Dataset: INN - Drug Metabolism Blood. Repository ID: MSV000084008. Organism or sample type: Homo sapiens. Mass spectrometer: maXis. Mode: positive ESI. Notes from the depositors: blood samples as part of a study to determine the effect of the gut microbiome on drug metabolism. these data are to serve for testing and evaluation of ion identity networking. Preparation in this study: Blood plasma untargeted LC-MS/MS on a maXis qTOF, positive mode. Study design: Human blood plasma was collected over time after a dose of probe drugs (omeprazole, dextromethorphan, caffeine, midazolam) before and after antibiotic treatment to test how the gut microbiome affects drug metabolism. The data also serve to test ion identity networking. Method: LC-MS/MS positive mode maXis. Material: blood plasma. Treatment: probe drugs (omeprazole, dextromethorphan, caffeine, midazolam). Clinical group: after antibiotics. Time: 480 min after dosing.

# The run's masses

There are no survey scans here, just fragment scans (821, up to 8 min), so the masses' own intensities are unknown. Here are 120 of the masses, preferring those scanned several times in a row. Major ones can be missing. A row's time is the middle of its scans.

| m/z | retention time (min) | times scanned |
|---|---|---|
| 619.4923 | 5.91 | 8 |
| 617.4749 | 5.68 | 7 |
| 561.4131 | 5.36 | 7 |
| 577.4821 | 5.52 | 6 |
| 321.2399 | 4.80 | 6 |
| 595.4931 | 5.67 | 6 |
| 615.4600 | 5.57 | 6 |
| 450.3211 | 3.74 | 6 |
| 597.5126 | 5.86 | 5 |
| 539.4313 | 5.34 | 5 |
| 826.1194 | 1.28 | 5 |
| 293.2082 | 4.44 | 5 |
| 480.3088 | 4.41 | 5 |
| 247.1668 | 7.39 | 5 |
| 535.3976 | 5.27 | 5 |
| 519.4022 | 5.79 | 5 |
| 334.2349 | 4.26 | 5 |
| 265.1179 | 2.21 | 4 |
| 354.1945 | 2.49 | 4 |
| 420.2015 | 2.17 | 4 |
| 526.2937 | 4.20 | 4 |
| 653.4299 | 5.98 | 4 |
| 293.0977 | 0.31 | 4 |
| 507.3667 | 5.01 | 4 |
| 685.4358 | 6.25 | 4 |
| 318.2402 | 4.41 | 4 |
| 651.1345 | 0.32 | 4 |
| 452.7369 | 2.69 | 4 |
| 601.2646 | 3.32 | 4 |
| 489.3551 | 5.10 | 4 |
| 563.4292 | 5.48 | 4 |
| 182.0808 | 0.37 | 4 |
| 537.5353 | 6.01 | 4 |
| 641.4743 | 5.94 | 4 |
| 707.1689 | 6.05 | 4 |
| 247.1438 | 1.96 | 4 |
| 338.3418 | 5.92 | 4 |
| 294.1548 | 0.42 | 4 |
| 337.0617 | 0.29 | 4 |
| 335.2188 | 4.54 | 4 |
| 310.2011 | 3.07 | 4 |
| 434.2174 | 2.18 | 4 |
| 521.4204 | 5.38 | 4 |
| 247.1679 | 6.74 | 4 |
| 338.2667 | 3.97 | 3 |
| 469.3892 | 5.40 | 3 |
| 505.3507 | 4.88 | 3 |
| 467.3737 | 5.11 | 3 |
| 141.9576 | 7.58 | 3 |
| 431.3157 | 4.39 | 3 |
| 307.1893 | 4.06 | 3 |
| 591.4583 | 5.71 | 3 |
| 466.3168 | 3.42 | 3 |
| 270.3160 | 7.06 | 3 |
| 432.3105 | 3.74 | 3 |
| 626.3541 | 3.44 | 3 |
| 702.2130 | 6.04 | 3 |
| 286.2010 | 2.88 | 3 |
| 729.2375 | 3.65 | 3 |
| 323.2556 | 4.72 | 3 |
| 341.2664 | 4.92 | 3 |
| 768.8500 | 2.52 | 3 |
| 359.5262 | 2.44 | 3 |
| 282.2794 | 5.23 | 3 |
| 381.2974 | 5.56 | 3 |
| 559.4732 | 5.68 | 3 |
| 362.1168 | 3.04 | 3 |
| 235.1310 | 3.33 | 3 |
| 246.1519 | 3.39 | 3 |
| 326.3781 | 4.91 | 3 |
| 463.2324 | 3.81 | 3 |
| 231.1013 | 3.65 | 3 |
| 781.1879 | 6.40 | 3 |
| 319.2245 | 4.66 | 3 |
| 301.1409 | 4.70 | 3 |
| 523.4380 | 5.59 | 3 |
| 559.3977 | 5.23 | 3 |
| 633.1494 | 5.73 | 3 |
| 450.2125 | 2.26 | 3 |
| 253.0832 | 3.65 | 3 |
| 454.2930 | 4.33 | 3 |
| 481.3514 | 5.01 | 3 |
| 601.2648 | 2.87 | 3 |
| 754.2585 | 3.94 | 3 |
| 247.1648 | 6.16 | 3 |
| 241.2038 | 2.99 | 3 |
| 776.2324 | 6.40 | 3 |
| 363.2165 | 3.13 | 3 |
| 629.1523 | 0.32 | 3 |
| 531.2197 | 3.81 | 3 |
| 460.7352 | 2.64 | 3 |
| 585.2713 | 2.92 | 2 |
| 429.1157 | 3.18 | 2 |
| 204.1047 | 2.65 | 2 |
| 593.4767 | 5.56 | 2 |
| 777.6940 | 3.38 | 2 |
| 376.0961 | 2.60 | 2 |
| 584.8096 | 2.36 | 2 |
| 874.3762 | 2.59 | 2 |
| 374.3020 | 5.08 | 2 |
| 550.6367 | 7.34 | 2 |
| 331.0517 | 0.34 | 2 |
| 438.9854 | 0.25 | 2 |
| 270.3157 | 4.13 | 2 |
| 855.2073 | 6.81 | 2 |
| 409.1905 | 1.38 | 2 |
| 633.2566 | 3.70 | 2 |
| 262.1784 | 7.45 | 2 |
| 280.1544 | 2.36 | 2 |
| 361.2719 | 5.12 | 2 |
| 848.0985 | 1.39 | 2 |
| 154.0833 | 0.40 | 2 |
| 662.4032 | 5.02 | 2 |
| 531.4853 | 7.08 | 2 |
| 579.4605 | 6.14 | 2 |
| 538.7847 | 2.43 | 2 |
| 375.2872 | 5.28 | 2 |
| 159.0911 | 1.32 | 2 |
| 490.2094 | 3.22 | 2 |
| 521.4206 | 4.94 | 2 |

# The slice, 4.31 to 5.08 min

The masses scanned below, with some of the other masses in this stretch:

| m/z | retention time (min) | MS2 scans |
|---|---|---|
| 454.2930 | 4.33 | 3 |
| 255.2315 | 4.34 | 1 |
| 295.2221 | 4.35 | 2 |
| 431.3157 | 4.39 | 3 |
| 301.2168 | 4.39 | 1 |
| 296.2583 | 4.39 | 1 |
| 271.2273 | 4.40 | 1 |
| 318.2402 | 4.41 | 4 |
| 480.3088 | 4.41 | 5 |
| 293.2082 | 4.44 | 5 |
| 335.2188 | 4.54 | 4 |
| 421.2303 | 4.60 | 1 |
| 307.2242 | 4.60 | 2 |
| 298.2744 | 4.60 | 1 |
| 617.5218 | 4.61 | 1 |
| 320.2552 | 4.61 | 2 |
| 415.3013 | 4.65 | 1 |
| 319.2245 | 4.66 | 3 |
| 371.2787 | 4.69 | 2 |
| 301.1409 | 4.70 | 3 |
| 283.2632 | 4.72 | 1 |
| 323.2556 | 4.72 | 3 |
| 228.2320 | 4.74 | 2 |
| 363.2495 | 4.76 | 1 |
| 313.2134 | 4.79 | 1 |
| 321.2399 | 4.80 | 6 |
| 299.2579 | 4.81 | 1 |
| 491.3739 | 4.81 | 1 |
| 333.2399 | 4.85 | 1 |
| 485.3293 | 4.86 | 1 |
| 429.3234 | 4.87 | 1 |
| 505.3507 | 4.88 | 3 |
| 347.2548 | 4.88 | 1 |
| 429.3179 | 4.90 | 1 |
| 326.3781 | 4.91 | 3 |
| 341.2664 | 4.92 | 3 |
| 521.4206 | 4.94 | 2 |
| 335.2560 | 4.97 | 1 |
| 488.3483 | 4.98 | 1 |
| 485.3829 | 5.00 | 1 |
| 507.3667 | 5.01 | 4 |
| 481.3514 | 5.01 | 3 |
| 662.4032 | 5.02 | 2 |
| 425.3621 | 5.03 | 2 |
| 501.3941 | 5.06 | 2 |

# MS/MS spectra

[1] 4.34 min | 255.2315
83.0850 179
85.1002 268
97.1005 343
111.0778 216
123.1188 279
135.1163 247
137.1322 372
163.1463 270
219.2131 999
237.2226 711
The ion is C16H31O2+.

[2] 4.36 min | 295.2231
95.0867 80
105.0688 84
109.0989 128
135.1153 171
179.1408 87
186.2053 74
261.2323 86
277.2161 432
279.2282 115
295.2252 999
Not annotated.

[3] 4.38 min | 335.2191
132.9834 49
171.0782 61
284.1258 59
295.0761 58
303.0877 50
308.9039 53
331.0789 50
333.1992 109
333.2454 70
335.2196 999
Tentative composition C18H32NaO4+.

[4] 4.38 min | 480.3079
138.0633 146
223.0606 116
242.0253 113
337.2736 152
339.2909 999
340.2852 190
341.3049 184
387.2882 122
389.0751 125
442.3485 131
Tentative composition C23H47NO7P+.

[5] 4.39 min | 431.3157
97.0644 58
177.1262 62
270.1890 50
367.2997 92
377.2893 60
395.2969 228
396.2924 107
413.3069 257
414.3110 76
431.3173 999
Mass differences fit CH2O2 + H2O to 367.2997. By mass alone: 97.0644 C6H9O+.

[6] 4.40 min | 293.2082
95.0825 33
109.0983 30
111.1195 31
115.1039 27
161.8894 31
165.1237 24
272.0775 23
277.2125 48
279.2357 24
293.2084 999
Tentative composition C16H30NaO3+.

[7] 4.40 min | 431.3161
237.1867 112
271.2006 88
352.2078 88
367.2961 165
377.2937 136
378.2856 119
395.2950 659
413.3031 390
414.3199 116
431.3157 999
Tentative composition C27H43O4+.

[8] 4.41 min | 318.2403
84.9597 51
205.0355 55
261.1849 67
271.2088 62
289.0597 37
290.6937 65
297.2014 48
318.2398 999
The ion is C18H33NNaO2+. Another ion of the same compound would help confirm this.

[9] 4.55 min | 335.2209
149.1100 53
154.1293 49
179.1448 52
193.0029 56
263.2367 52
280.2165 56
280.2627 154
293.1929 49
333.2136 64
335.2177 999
Tentative composition C18H32NaO4+. A better scan would help confirm this.

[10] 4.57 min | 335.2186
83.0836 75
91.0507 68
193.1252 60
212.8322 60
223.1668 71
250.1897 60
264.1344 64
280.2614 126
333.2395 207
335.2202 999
Unknown.

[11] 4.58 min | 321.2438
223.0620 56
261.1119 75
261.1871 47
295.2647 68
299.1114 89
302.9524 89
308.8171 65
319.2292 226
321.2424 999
Tentative composition C20H33O3+. A better scan would help confirm this.

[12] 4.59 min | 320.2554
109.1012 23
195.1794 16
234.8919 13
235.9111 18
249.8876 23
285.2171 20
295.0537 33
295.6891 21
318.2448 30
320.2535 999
The ion is C18H35NNaO2+. Another ion of the same compound would help confirm this.

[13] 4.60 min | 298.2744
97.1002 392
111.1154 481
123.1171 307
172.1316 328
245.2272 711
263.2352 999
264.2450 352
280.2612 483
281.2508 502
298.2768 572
By mass alone: 123.1171 C9H15+, 97.1002 C7H13+.

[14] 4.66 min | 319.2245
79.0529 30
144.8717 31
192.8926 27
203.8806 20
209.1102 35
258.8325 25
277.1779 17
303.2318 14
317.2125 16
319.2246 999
The ion is C18H32NaO3+. Another ion of the same compound would help confirm this.

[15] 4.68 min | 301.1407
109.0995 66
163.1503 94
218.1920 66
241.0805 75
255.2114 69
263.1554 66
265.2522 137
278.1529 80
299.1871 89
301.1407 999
Tentative composition C16H22NaO4+. A better scan would help confirm this.

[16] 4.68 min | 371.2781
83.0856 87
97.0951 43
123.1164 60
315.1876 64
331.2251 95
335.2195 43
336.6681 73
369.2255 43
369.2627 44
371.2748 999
By mass alone: 123.1164 C9H15+, 83.0856 C6H11+.

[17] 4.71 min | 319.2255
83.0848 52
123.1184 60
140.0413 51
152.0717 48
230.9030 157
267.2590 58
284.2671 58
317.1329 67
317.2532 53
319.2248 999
Tentative composition C20H31O3+. A better scan would help confirm this.

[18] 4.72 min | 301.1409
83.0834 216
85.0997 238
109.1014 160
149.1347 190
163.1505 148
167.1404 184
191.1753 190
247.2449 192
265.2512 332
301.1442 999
By mass alone: 109.1014 C8H13+.

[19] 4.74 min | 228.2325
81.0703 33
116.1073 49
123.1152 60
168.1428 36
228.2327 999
Tentative composition C14H30NO+.

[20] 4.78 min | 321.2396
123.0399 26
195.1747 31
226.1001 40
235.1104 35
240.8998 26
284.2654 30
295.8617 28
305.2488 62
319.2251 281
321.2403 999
The ion is C18H34NaO3+. Another ion of the same compound would help confirm this.

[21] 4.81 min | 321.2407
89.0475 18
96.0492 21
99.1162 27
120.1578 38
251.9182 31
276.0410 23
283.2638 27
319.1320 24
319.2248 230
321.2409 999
The ion is C20H33O3+. A better scan would help confirm this.

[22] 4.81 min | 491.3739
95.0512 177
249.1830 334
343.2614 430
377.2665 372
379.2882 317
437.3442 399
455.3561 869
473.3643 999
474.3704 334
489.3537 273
Tentative composition C30H51O5+.

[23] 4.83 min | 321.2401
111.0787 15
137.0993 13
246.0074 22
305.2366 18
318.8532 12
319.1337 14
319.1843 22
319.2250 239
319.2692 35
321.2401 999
The ion is C18H34NaO3+. Another ion of the same compound would help confirm this.

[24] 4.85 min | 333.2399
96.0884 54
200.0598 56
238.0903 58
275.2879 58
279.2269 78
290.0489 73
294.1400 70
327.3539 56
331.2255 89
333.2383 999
Tentative composition C19H34NaO3+. Another ion of the same compound would help confirm this.

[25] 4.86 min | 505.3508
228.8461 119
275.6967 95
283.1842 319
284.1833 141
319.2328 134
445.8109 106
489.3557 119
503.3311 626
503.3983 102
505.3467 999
Tentative composition C28H50NaO6+. A better scan would help confirm this.

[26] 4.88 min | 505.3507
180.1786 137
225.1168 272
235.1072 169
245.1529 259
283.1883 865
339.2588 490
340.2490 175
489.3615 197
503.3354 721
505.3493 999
Tentative composition C28H50NaO6+. A better scan would help confirm this.

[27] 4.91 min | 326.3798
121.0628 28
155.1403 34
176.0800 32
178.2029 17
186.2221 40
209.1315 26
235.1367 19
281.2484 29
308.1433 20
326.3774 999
Tentative composition C22H48N+. A better scan would help confirm this.

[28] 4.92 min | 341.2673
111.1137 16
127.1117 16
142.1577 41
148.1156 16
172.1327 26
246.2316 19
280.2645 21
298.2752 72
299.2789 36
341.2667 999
By mass alone: 127.1117 C8H15O+.

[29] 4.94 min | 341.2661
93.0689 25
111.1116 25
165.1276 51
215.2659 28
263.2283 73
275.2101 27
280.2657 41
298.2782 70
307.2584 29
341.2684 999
By mass alone: 93.0689 C7H9+.

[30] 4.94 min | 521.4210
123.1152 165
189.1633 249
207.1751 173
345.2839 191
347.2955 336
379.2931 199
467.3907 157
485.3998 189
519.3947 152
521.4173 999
Tentative composition C32H57O5+. A better scan would help confirm this.

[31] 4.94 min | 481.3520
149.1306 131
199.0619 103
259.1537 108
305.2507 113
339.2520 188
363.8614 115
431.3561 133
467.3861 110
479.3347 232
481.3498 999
Tentative composition C28H49O6+. Another ion of the same compound would help confirm this.

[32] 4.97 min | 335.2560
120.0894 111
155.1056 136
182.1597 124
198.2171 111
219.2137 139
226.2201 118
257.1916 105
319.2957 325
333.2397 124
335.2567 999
No annotation.

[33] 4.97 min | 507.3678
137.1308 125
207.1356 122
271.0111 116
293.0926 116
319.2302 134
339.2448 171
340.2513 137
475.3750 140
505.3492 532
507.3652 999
Tentative composition C30H51O6+.

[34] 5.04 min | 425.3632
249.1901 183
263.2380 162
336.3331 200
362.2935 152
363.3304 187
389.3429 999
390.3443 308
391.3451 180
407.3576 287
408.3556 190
The ion is C26H49O4+. A better scan would help confirm this. Much of the strong signal is not assigned to this ion.

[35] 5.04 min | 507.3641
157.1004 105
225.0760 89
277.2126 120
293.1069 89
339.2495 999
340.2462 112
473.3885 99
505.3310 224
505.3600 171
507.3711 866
By mass alone: 157.1004 C12H13+.

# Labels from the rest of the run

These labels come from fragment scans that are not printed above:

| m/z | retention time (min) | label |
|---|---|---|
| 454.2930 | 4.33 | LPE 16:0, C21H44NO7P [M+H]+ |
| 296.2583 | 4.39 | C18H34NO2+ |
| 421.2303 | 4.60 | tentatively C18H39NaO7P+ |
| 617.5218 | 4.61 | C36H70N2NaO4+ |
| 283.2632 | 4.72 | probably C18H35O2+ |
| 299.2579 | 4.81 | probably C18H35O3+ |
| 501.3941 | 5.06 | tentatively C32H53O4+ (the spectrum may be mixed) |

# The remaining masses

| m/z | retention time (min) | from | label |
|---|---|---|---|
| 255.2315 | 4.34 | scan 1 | probably C16H31O2+ |
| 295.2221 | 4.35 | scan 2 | not assigned |
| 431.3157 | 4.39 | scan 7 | tentatively C27H43O4+ |
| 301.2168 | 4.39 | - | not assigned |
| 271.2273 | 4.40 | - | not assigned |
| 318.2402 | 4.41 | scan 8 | probably C18H33NNaO2+ |
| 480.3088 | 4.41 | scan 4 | tentatively C23H47NO7P+ |
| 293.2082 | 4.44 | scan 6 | tentatively C16H30NaO3+ |
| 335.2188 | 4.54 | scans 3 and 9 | tentatively C18H32NaO4+ |
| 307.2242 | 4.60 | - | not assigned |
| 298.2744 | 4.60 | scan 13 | not assigned |
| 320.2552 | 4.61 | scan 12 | probably C18H35NNaO2+ |
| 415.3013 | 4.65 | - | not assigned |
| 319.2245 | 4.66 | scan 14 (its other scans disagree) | probably C18H32NaO3+ |
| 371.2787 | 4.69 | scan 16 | not assigned |
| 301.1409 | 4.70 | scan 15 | tentatively C16H22NaO4+ |
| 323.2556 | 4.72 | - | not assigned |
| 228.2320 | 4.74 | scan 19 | tentatively C14H30NO+ |
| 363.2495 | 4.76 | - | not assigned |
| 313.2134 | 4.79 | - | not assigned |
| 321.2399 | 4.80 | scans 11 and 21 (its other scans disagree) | tentatively C20H33O3+ |
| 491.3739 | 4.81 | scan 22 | tentatively C30H51O5+ |
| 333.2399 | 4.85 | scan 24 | tentatively C19H34NaO3+ |
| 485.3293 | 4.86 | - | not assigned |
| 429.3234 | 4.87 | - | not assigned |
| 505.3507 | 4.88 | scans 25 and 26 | tentatively C28H50NaO6+ |
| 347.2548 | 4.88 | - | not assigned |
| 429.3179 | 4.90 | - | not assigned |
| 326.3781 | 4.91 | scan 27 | tentatively C22H48N+ |
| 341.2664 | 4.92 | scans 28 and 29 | not assigned |
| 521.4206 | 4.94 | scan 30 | tentatively C32H57O5+ |
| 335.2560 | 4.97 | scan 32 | not assigned |
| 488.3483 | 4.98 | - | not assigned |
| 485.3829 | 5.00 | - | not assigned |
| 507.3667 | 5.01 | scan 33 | tentatively C30H51O6+ |
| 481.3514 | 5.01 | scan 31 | tentatively C28H49O6+ |
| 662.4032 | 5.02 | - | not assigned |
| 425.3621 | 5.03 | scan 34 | probably C26H49O4+ (the spectrum may be mixed) |